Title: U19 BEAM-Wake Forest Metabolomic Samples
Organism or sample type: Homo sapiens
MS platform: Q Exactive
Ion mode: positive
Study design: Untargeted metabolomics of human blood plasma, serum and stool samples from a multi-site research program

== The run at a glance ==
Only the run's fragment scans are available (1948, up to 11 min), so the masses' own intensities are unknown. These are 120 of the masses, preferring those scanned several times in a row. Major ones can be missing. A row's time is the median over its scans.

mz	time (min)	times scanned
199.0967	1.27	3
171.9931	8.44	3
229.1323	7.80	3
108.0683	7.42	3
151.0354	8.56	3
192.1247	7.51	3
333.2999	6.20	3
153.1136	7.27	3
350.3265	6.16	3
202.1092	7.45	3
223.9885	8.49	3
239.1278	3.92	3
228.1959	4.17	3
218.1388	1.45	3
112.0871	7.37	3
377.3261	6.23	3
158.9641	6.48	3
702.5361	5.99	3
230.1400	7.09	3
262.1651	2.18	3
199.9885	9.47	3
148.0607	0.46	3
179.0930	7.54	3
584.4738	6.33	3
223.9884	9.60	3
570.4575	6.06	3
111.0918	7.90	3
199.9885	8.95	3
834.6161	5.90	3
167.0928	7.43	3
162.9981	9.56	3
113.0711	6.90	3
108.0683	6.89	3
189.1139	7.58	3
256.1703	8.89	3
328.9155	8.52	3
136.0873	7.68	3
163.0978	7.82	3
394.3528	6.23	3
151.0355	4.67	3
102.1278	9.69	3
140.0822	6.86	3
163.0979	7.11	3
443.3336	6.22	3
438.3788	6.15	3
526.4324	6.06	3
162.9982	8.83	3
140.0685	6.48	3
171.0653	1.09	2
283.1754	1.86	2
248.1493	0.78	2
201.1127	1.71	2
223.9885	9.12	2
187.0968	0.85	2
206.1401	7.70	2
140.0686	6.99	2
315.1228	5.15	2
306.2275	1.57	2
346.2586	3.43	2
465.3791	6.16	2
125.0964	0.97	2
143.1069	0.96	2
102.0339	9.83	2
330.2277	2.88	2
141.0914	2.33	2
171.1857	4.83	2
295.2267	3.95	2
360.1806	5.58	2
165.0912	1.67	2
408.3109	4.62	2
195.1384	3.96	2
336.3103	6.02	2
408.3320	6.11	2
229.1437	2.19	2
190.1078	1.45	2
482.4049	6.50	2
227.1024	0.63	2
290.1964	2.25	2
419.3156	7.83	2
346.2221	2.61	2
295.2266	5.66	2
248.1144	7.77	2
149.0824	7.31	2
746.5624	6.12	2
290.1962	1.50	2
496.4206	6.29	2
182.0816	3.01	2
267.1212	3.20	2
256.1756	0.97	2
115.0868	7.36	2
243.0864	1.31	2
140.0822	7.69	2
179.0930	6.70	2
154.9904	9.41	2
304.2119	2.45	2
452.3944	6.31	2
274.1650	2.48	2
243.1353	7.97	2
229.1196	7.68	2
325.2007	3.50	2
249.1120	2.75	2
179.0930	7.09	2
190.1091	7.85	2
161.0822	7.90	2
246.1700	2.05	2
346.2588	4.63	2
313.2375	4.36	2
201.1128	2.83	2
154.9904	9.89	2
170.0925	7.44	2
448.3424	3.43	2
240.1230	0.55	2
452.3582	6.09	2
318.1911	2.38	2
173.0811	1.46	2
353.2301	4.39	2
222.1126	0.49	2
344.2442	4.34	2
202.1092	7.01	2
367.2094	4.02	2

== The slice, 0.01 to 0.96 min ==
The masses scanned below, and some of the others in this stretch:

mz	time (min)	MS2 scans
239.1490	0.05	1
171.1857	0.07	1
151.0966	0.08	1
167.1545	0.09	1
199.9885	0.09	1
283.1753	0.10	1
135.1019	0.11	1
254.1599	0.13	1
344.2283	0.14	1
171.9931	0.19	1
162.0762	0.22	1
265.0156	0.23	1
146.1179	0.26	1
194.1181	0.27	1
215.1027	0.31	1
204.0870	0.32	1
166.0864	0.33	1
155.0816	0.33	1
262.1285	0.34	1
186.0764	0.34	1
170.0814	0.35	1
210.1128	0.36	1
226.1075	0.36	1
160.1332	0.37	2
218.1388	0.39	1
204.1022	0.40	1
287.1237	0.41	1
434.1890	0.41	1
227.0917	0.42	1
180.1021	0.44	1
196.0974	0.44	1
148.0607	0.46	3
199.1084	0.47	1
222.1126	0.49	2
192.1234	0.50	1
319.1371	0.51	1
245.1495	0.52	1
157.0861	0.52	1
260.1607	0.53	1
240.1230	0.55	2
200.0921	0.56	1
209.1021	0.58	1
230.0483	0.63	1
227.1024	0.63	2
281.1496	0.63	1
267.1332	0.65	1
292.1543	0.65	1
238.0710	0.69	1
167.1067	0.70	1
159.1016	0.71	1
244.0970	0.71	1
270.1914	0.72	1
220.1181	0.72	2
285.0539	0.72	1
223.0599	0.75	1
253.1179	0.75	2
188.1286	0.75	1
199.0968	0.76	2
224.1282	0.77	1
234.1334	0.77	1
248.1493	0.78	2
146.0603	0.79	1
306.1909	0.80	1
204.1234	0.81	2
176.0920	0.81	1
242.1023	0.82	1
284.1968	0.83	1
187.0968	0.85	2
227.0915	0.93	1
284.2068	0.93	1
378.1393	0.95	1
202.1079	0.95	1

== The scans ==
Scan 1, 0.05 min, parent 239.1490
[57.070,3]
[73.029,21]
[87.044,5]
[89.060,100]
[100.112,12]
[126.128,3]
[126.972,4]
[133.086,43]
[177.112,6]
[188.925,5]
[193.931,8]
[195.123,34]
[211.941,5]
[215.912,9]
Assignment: Ion formula C10H23O6+; adduct and structure open. (p = 1.00). Class: Organooxygen compounds. May be an in-source fragment.
Fragment ions: 73.029: C3H5O2+; 87.044: C4H7O2+; 89.060: C4H9O2+; 133.086: C6H13O3+; 177.112: C8H17O4+ (loss of C2H6O2); 195.123: C8H19O5+ (loss of C2H4O)

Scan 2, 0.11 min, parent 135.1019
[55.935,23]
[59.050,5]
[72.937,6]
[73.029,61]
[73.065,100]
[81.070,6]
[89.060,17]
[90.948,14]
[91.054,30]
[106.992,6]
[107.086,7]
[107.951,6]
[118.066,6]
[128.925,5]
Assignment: C6H15O3+; most likely C6H14O3 as [M+H]+. No structure assigned. (p = 0.94).
Fragment ions: 59.050: C3H7O+ (loss of C3H8O2); 73.029: C3H5O2+; 73.065: C4H9O+ (loss of C2H6O2); 81.070: C6H9+ (loss of 3 H2O); 89.060: C4H9O2+ (loss of C2H6O)

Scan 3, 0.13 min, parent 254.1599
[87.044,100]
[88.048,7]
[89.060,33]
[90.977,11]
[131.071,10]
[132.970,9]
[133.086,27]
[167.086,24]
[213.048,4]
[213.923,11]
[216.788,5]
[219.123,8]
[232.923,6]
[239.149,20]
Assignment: C10H24NO6+; most likely C10H20O6 as [M+NH4]+. No structure assigned. (p = 0.99).
Fragment ions: 87.044: C4H7O2+; 89.060: C4H9O2+; 131.071: C6H11O3+; 133.086: C6H13O3+; 219.123: C10H19O5+ (loss of H2O + NH3)

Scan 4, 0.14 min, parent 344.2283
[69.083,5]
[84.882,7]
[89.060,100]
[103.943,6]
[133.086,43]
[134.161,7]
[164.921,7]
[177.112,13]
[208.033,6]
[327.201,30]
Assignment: [M+NH4]+ of C14H30O8: heptaethylene glycol, OCCOCCOCCOCCOCCOCCOCCO, or an isomer much like it. (p = 0.95). Class: Organooxygen compounds.
Fragment ions: 89.060: C4H9O2+; 133.086: C6H13O3+; 177.112: C8H17O4+; 327.201: C14H31O8+ (loss of NH3)
Ranked candidates for C14H30O8 [M+NH4]+: heptaethylene glycol, OCCOCCOCCOCCOCCOCCOCCO 0.47; something else 0.53

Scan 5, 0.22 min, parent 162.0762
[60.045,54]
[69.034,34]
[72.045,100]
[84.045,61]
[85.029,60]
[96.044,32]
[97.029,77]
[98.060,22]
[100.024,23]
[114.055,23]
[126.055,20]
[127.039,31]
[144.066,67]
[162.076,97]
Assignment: Ion formula C6H12NO4+; adduct and structure open. (p = 1.00).
Fragment ions: 60.045: C2H6NO+; 69.034: C4H5O+ (loss of C2H7NO3); 72.045: C3H6NO+ (loss of C3H6O3); 84.045: C4H6NO+ (loss of C2H6O3); 85.029: C4H5O2+ (loss of C2H7NO2); 96.044: C5H6NO+; 97.029: C5H5O2+; 98.060: C5H8NO+ (loss of CH2O2 + H2O); 114.055: C5H8NO2+ (loss of CH4O2); 126.055: C6H8NO2+ (loss of 2 H2O); 127.039: C6H7O3+ (loss of H2O + NH3); 144.066: C6H10NO3+ (loss of H2O); 162.076: C6H12NO4+ precursor

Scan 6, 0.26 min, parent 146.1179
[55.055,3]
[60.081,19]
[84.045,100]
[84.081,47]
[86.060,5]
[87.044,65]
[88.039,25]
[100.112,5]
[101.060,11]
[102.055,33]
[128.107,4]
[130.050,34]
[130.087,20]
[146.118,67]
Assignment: Ion formula C7H16NO2+; adduct and structure open. (p = 1.00).
Fragment ions: 60.081: C3H10N+ (loss of C4H6O2); 84.045: C4H6NO+; 84.081: C5H10N+ (loss of C2H6O2); 86.060: C4H8NO+ (loss of C3H8O); 87.044: C4H7O2+ (loss of C3H9N); 88.039: C3H6NO2+ (loss of C4H10); 100.112: C6H14N+ (loss of CH2O2); 101.060: C5H9O2+ (loss of C2H7N); 102.055: C4H8NO2+ (loss of C3H8); 130.087: C6H12NO2+ (loss of CH4); 146.118: C7H16NO2+ precursor

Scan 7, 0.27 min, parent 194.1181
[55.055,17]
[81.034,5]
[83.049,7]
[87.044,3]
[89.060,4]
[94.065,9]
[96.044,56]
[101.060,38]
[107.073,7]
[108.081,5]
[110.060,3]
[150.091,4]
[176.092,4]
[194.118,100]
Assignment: Ion formula C11H16NO2+; adduct and structure open. (p = 0.93).
Fragment ions: 55.055: C4H7+; 81.034: C5H5O+; 83.049: C5H7O+; 87.044: C4H7O2+; 94.065: C6H8N+; 96.044: C5H6NO+ (loss of C6H10O); 101.060: C5H9O2+ (loss of C6H7N); 107.073: C7H9N+•; 108.081: C7H10N+ (loss of C4H6O2); 110.060: C6H8NO+ (loss of C5H8O); 150.091: C9H12NO+ (loss of C2H4O); 194.118: C11H16NO2+ precursor

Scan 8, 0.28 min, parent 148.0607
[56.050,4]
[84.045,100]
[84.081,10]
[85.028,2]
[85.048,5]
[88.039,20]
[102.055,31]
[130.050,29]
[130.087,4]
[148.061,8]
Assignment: [M+H]+, C5H9NO4, NC(CCC(=O)O)C(=O)O, glutamic acid [level 2]. Class: Organic acids and derivatives / Carboxylic acids and derivatives.
Fragment ions: 56.050: C3H6N+ (loss of C2H4O4); 84.045: C4H6NO+ (loss of CH2O2 + H2O); 85.028: C4H5O2+ (loss of CH5NO2); 102.055: C4H8NO2+ (loss of CH2O2); 130.050: C5H8NO3+ (loss of H2O); 148.061: C5H10NO4+ precursor

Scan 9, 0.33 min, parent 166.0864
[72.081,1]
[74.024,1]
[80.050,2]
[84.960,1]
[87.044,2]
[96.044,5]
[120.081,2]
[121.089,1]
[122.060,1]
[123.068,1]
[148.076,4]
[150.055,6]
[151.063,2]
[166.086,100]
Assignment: Ion formula C9H12NO2+; adduct and structure open. (p = 1.00).
Fragment ions: 74.024: C2H4NO2+ (loss of C7H8); 80.050: C5H6N+ (loss of C4H6O2); 87.044: C4H7O2+ (loss of C5H5N); 96.044: C5H6NO+ (loss of C4H6O); 120.081: C8H10N+ (loss of CH2O2); 121.089: C8H11N+•; 122.060: C7H8NO+ (loss of C2H4O); 123.068: C7H9NO+•; 148.076: C9H10NO+ (loss of H2O); 150.055: C8H8NO2+ (loss of CH4); 151.063: C8H9NO2+•; 166.086: C9H12NO2+ precursor

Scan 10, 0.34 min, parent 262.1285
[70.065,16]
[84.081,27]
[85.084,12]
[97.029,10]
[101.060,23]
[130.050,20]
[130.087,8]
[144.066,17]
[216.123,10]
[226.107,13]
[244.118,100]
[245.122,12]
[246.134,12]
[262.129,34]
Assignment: Ion formula C11H20NO6+; adduct and structure open. (p = 1.00).
Fragment ions: 70.065: C4H8N+; 84.081: C5H10N+; 97.029: C5H5O2+; 101.060: C5H9O2+; 130.050: C5H8NO3+; 130.087: C6H12NO2+; 144.066: C6H10NO3+; 216.123: C10H18NO4+ (loss of CH2O2); 226.107: C11H16NO4+ (loss of 2 H2O); 244.118: C11H18NO5+ (loss of H2O); 262.129: C11H20NO6+ precursor

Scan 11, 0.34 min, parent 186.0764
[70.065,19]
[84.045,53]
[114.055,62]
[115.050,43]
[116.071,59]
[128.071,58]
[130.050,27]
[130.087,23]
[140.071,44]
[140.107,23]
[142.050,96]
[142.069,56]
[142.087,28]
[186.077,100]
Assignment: Ion formula C8H12NO4+; adduct and structure open. (p = 1.00).
Fragment ions: 70.065: C4H8N+; 84.045: C4H6NO+; 114.055: C5H8NO2+ (loss of C3H4O2); 116.071: C5H10NO2+ (loss of C3H2O2); 128.071: C6H10NO2+ (loss of C2H2O2); 130.050: C5H8NO3+ (loss of C3H4O); 130.087: C6H12NO2+ (loss of C2O2); 140.071: C7H10NO2+ (loss of CH2O2); 142.050: C6H8NO3+ (loss of C2H4O); 142.087: C7H12NO2+ (loss of CO2); 186.077: C8H12NO4+ precursor

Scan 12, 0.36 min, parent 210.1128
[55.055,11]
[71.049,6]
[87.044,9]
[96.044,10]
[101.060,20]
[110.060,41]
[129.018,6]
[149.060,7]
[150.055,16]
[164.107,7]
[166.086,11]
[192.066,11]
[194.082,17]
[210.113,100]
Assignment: C11H16NO3+; most likely C11H15NO3 as [M+H]+. No structure assigned. (p = 0.78).
Fragment ions: 55.055: C4H7+; 71.049: C4H7O+; 87.044: C4H7O2+; 96.044: C5H6NO+; 101.060: C5H9O2+; 110.060: C6H8NO+; 149.060: C9H9O2+ (loss of C2H7NO); 150.055: C8H8NO2+ (loss of C3H8O); 164.107: C10H14NO+ (loss of CH2O2); 166.086: C9H12NO2+ (loss of C2H4O); 194.082: C10H12NO3+ (loss of CH4); 210.113: C11H16NO3+ precursor

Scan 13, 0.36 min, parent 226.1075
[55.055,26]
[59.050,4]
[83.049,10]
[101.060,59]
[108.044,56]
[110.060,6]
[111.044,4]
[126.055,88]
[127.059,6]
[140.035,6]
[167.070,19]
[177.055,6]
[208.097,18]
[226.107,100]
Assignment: C11H16NO4+; most likely C11H15NO4 as [M+H]+. No structure assigned. (p = 0.85).
Fragment ions: 55.055: C4H7+; 59.050: C3H7O+; 83.049: C5H7O+; 101.060: C5H9O2+; 108.044: C6H6NO+; 110.060: C6H8NO+; 111.044: C6H7O2+; 126.055: C6H8NO2+; 140.035: C6H6NO3+ (loss of C5H10O); 167.070: C9H11O3+ (loss of C2H5NO); 177.055: C10H9O3+; 208.097: C11H14NO3+ (loss of H2O); 226.107: C11H16NO4+ precursor

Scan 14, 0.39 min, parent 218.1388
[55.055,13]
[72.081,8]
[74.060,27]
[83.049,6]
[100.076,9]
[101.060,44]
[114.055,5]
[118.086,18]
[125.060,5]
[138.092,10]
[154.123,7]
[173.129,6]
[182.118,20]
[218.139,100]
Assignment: Ion formula C10H20NO4+; adduct and structure open. (p = 1.00).
Fragment ions: 55.055: C4H7+; 72.081: C4H10N+; 74.060: C3H8NO+; 83.049: C5H7O+; 100.076: C5H10NO+; 101.060: C5H9O2+; 114.055: C5H8NO2+; 118.086: C5H12NO2+; 125.060: C7H9O2+; 138.092: C8H12NO+; 154.123: C9H16NO+ (loss of CH2O2 + H2O); 182.118: C10H16NO2+ (loss of 2 H2O); 218.139: C10H20NO4+ precursor

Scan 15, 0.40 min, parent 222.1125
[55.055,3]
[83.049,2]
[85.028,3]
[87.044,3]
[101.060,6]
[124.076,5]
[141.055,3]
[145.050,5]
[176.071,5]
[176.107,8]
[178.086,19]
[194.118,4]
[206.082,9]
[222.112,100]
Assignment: Ion formula C12H16NO3+; adduct and structure open. (p = 0.99).
Fragment ions: 55.055: C4H7+; 83.049: C5H7O+; 85.028: C4H5O2+; 87.044: C4H7O2+; 101.060: C5H9O2+; 124.076: C7H10NO+ (loss of C5H6O2); 141.055: C7H9O3+ (loss of C5H7N); 176.071: C10H10NO2+ (loss of C2H6O); 176.107: C11H14NO+ (loss of CH2O2); 178.086: C10H12NO2+ (loss of C2H4O); 194.118: C11H16NO2+ (loss of CO); 206.082: C11H12NO3+ (loss of CH4); 222.112: C12H16NO3+ precursor

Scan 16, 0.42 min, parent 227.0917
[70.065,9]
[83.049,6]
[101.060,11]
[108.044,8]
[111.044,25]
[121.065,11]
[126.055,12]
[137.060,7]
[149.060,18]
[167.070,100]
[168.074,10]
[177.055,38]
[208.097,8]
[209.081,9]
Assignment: C11H15O5+; most likely C11H14O5 as [M+H]+. No structure assigned. (p = 0.96).
Fragment ions: 83.049: C5H7O+; 101.060: C5H9O2+; 111.044: C6H7O2+; 121.065: C8H9O+; 137.060: C8H9O2+ (loss of C3H6O3); 149.060: C9H9O2+ (loss of C2H6O3); 167.070: C9H11O3+ (loss of C2H4O2); 177.055: C10H9O3+; 209.081: C11H13O4+ (loss of H2O)

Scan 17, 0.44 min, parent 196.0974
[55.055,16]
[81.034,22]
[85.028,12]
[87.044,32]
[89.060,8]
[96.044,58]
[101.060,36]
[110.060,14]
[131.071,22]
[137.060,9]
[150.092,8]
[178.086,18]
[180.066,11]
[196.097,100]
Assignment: Ion formula C10H14NO3+; adduct and structure open. (p = 1.00).
Fragment ions: 55.055: C4H7+; 81.034: C5H5O+; 85.028: C4H5O2+; 87.044: C4H7O2+; 89.060: C4H9O2+; 96.044: C5H6NO+; 101.060: C5H9O2+ (loss of C5H5NO); 110.060: C6H8NO+ (loss of C4H6O2); 131.071: C6H11O3+ (loss of C4H3N); 137.060: C8H9O2+ (loss of C2H5NO); 150.092: C9H12NO+ (loss of CH2O2); 178.086: C10H12NO2+ (loss of H2O); 180.066: C9H10NO3+ (loss of CH4); 196.097: C10H14NO3+ precursor

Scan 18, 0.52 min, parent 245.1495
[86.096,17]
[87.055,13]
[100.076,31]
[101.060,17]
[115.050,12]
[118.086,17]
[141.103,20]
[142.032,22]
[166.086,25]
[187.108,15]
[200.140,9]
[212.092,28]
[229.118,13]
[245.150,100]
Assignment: Ion formula C11H21N2O4+; adduct and structure open. (p = 0.99). Class: Carboxylic acids and derivatives.
Fragment ions: 86.096: C5H12N+; 87.055: C3H7N2O+; 100.076: C5H10NO+; 101.060: C5H9O2+; 115.050: C4H7N2O2+; 118.086: C5H12NO2+; 141.103: C7H13N2O+; 166.086: C9H12NO2+; 187.108: C8H15N2O3+ (loss of C3H6O); 229.118: C10H17N2O4+ (loss of CH4); 245.150: C11H21N2O4+ precursor

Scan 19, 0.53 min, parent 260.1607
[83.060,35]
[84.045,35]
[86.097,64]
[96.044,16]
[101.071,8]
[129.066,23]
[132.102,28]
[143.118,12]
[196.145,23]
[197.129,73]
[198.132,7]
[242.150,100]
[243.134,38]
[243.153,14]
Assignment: C11H22N3O4+; most likely C11H21N3O4 as [M+H]+. No structure assigned. (p = 0.98). Class: Carboxylic acids and derivatives.
Fragment ions: 83.060: C4H7N2+; 84.045: C4H6NO+; 86.097: C5H12N+; 96.044: C5H6NO+; 101.071: C4H9N2O+; 129.066: C5H9N2O2+; 132.102: C6H14NO2+; 143.118: C7H15N2O+; 196.145: C10H18N3O+ (loss of CH2O2 + H2O); 197.129: C10H17N2O2+ (loss of CH5NO2); 242.150: C11H20N3O3+ (loss of H2O); 243.134: C11H19N2O4+ (loss of NH3)
Ranked candidates for C11H21N3O4 [M+H]+: Gln-Ile, CCC(C)C(NC(=O)C(N)CCC(N)=O)C(=O)O 0.10; Gln-Leu, CC(C)CC(NC(=O)C(N)CCC(N)=O)C(=O)O 0.06; something else 0.84

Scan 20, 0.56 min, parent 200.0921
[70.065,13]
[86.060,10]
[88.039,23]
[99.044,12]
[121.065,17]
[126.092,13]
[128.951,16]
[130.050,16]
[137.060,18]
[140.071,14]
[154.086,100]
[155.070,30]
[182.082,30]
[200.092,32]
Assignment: Ion formula C9H14NO4+; adduct and structure open. (p = 0.99).
Fragment ions: 70.065: C4H8N+; 86.060: C4H8NO+; 88.039: C3H6NO2+; 99.044: C5H7O2+; 121.065: C8H9O+ (loss of CH5NO3); 126.092: C7H12NO+ (loss of C2H2O3); 130.050: C5H8NO3+ (loss of C4H6O); 137.060: C8H9O2+ (loss of CH5NO2); 140.071: C7H10NO2+ (loss of C2H4O2); 154.086: C8H12NO2+ (loss of CH2O2); 155.070: C8H11O3+ (loss of CH3NO); 182.082: C9H12NO3+ (loss of H2O); 200.092: C9H14NO4+ precursor

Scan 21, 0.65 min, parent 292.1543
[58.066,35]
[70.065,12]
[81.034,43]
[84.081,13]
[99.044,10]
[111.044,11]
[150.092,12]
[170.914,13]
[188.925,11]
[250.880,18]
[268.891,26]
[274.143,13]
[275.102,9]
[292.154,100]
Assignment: C16H22NO4+; most likely C16H21NO4 as [M+H]+. No structure assigned. (p = 0.73).
Fragment ions: 58.066: C3H8N+; 70.065: C4H8N+; 81.034: C5H5O+; 84.081: C5H10N+; 99.044: C5H7O2+; 111.044: C6H7O2+; 150.092: C9H12NO+; 274.143: C16H20NO3+ (loss of H2O); 292.154: C16H22NO4+ precursor

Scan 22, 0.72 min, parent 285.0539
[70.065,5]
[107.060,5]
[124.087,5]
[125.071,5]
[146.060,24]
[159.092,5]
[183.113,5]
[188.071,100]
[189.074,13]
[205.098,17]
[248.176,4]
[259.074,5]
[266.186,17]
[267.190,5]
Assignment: Tentatively 3-(1H-indol-3-yl)-2-(sulfoamino)propanoic acid, O=C(O)C(Cc1c[nH]c2ccccc12)NS(=O)(=O)O (C11H12N2O5S, [M+H]+). (p = 0.67).
Fragment ions: 70.065: C4H8N+; 107.060: C6H7N2+; 125.071: C6H9N2O+; 146.060: C9H8NO+; 159.092: C10H11N2+; 188.071: C11H10NO2+ (loss of H3NO3S); 205.098: C11H13N2O2+ (loss of SO3)
Ranked candidates for C11H12N2O5S [M+H]+: 3-(1H-indol-3-yl)-2-(sulfoamino)propanoic acid, O=C(O)C(Cc1c[nH]c2ccccc12)NS(=O)(=O)O 0.67; something else 0.33

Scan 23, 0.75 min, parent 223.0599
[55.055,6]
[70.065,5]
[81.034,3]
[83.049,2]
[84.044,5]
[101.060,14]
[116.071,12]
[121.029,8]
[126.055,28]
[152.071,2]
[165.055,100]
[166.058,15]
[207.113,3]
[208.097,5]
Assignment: Tentative composition C11H11O5+. Another ion of the same compound would help confirm this. (p = 0.52).
Fragment ions: 55.055: C4H7+; 121.029: C7H5O2+; 165.055: C9H9O3+ (loss of C2H2O2)

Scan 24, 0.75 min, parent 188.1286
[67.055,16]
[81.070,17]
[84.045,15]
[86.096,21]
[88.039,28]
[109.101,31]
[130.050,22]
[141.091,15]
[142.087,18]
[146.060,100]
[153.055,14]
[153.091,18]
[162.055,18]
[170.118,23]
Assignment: Tentative composition C9H18NO3+. (p = 0.59).
Fragment ions: 67.055: C5H7+; 81.070: C6H9+; 84.045: C4H6NO+; 86.096: C5H12N+; 88.039: C3H6NO2+; 109.101: C8H13+ (loss of CH5NO3); 130.050: C5H8NO3+ (loss of C4H10); 141.091: C8H13O2+ (loss of CH5NO); 142.087: C7H12NO2+ (loss of C2H6O); 153.091: C9H13O2+ (loss of H2O + NH3); 170.118: C9H16NO2+ (loss of H2O)
Ranked candidates for C9H17NO3 [M+H]+: 8-amino-7-oxononanoic acid, CC(N)C(=O)CCCCCC(=O)O 0.14; something else 0.86

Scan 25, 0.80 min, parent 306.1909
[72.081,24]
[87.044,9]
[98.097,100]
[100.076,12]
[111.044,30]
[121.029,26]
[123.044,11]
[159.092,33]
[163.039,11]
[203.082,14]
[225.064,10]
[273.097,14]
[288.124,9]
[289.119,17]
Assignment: Tentative composition C14H28NO6+. This scan alone may not settle the call. (p = 0.79).
Fragment ions: 72.081: C4H10N+; 87.044: C4H7O2+; 98.097: C6H12N+; 100.076: C5H10NO+; 111.044: C6H7O2+; 121.029: C7H5O2+; 123.044: C7H7O2+; 163.039: C9H7O3+
Ranked candidates for C14H27NO6 [M+H]+: amiprilose, CN(C)CCCOC1C(C(O)CO)OC2OC(C)(C)OC21 0.10; something else 0.90

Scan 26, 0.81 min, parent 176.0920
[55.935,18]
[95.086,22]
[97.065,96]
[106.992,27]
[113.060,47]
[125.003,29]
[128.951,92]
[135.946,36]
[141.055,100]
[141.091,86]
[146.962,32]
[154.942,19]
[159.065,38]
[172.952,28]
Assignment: Ion formula C7H14NO4+; adduct and structure open. Some main peaks are unassigned, so the spectrum may be mixed.

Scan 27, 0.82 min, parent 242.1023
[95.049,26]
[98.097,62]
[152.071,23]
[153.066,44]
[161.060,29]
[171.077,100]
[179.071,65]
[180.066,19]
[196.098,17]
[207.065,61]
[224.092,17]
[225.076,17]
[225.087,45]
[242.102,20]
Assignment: Ion formula C11H16NO5+; adduct and structure open. (p = 0.95).
Fragment ions: 95.049: C6H7O+; 98.097: C6H12N+; 152.071: C8H10NO2+ (loss of C3H6O3); 161.060: C10H9O2+; 179.071: C10H11O3+ (loss of CH5NO2); 180.066: C9H10NO3+ (loss of C2H6O2); 196.098: C10H14NO3+ (loss of CH2O2); 207.065: C11H11O4+ (loss of H2O + NH3); 224.092: C11H14NO4+ (loss of H2O); 225.076: C11H13O5+ (loss of NH3); 242.102: C11H16NO5+ precursor

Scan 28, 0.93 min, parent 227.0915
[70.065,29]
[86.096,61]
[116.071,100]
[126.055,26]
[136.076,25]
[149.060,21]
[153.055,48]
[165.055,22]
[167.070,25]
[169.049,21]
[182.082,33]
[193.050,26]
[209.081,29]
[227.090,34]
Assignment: Precursor loses H2O to 209.081, C2H4O2 to 167.070. Fragments with one fitting formula: 153.055 C8H9O3+, 136.076 C8H10NO+, 116.071 C5H10NO2+, 70.065 C4H8N+. Commonly read as 136.076 (tyrosine immonium), 70.065 (proline immonium), though other structures fit.

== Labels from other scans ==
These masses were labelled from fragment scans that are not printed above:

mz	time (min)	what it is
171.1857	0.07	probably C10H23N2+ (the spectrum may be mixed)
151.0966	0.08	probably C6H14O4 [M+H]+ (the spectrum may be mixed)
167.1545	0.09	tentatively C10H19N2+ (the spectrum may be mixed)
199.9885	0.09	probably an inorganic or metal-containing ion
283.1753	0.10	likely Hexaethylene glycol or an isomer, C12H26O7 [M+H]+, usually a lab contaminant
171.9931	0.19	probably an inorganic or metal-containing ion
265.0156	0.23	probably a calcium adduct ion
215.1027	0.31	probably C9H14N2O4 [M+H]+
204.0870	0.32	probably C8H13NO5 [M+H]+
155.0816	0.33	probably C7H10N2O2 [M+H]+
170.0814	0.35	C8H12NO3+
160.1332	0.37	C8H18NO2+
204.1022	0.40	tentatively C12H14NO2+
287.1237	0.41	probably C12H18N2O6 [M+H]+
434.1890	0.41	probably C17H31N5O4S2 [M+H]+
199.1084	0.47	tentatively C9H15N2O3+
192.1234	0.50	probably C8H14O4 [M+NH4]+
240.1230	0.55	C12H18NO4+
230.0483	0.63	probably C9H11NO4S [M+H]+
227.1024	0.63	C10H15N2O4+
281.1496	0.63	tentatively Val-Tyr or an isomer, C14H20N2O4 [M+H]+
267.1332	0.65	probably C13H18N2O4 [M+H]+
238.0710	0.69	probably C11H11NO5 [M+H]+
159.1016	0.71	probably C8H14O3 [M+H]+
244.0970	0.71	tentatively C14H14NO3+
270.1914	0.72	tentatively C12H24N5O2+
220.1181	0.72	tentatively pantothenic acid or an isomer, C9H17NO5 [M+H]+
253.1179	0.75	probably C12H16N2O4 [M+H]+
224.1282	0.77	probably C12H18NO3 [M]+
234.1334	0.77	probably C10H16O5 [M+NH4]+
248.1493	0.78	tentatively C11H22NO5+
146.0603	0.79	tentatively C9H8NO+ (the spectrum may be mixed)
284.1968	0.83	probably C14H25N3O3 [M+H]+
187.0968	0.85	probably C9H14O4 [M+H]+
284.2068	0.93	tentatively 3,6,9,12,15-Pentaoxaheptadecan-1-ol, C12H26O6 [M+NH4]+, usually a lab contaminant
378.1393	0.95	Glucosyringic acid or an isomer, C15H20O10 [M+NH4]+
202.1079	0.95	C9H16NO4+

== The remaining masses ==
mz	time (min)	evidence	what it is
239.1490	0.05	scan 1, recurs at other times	C10H23O6+ (perhaps background, or a peak's tail)
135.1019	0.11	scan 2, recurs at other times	probably C6H14O3 [M+H]+ (perhaps background, or a peak's tail)
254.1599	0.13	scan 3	probably C10H20O6 [M+NH4]+
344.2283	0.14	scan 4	heptaethylene glycol or an isomer, C14H30O8 [M+NH4]+, usually a lab contaminant
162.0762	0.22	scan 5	C6H12NO4+
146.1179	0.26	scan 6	C7H16NO2+
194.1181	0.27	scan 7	C11H16NO2+
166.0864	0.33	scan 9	C9H12NO2+
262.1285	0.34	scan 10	C11H20NO6+
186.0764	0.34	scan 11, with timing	probably [M+H-H2O]+ of the molecule that gives 204.0870 (C8H13NO5)
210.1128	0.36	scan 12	probably C11H15NO3 [M+H]+
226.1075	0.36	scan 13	probably C11H15NO4 [M+H]+
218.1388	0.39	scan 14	C10H20NO4+
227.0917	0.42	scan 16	probably C11H14O5 [M+H]+
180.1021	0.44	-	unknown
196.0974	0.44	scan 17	C10H14NO3+
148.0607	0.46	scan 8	putatively glutamic acid, C5H9NO4 [M+H]+
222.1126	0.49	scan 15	C12H16NO3+
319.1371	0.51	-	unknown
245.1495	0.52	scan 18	C11H21N2O4+
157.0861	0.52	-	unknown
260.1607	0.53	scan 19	probably C11H21N3O4 [M+H]+
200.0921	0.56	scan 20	C9H14NO4+
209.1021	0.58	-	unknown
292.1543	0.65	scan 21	probably C16H21NO4 [M+H]+
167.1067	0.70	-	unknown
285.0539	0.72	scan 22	tentatively 3-(1H-indol-3-yl)-2-(sulfoamino)propanoic acid, C11H12N2O5S [M+H]+
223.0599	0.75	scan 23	tentatively C11H11O5+
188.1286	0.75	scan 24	tentatively C9H18NO3+
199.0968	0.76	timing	probably [M+H-H2O]+ of the molecule that gives 234.1334 (C10H16O5)
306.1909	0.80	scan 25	tentatively C14H28NO6+
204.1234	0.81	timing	probably [M+NH4]+ of the molecule that gives 187.0968 (C9H14O4)
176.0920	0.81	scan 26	probably C7H14NO4+ (the spectrum may be mixed)
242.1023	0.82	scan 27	C11H16NO5+
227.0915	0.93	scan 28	unknown

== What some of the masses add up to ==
- At 0.32 min, 2 masses probably come from one molecule, C8H13NO5: 204.0870 [M+H]+ and 186.0764 [M+H-H2O]+.
- At 0.77 min, 2 masses probably come from one molecule, C10H16O5: 234.1334 [M+NH4]+ and 199.0968 [M+H-H2O]+.
- At 0.85 min, 2 masses probably come from one molecule, C9H14O4: 187.0968 [M+H]+ and 204.1234 [M+NH4]+.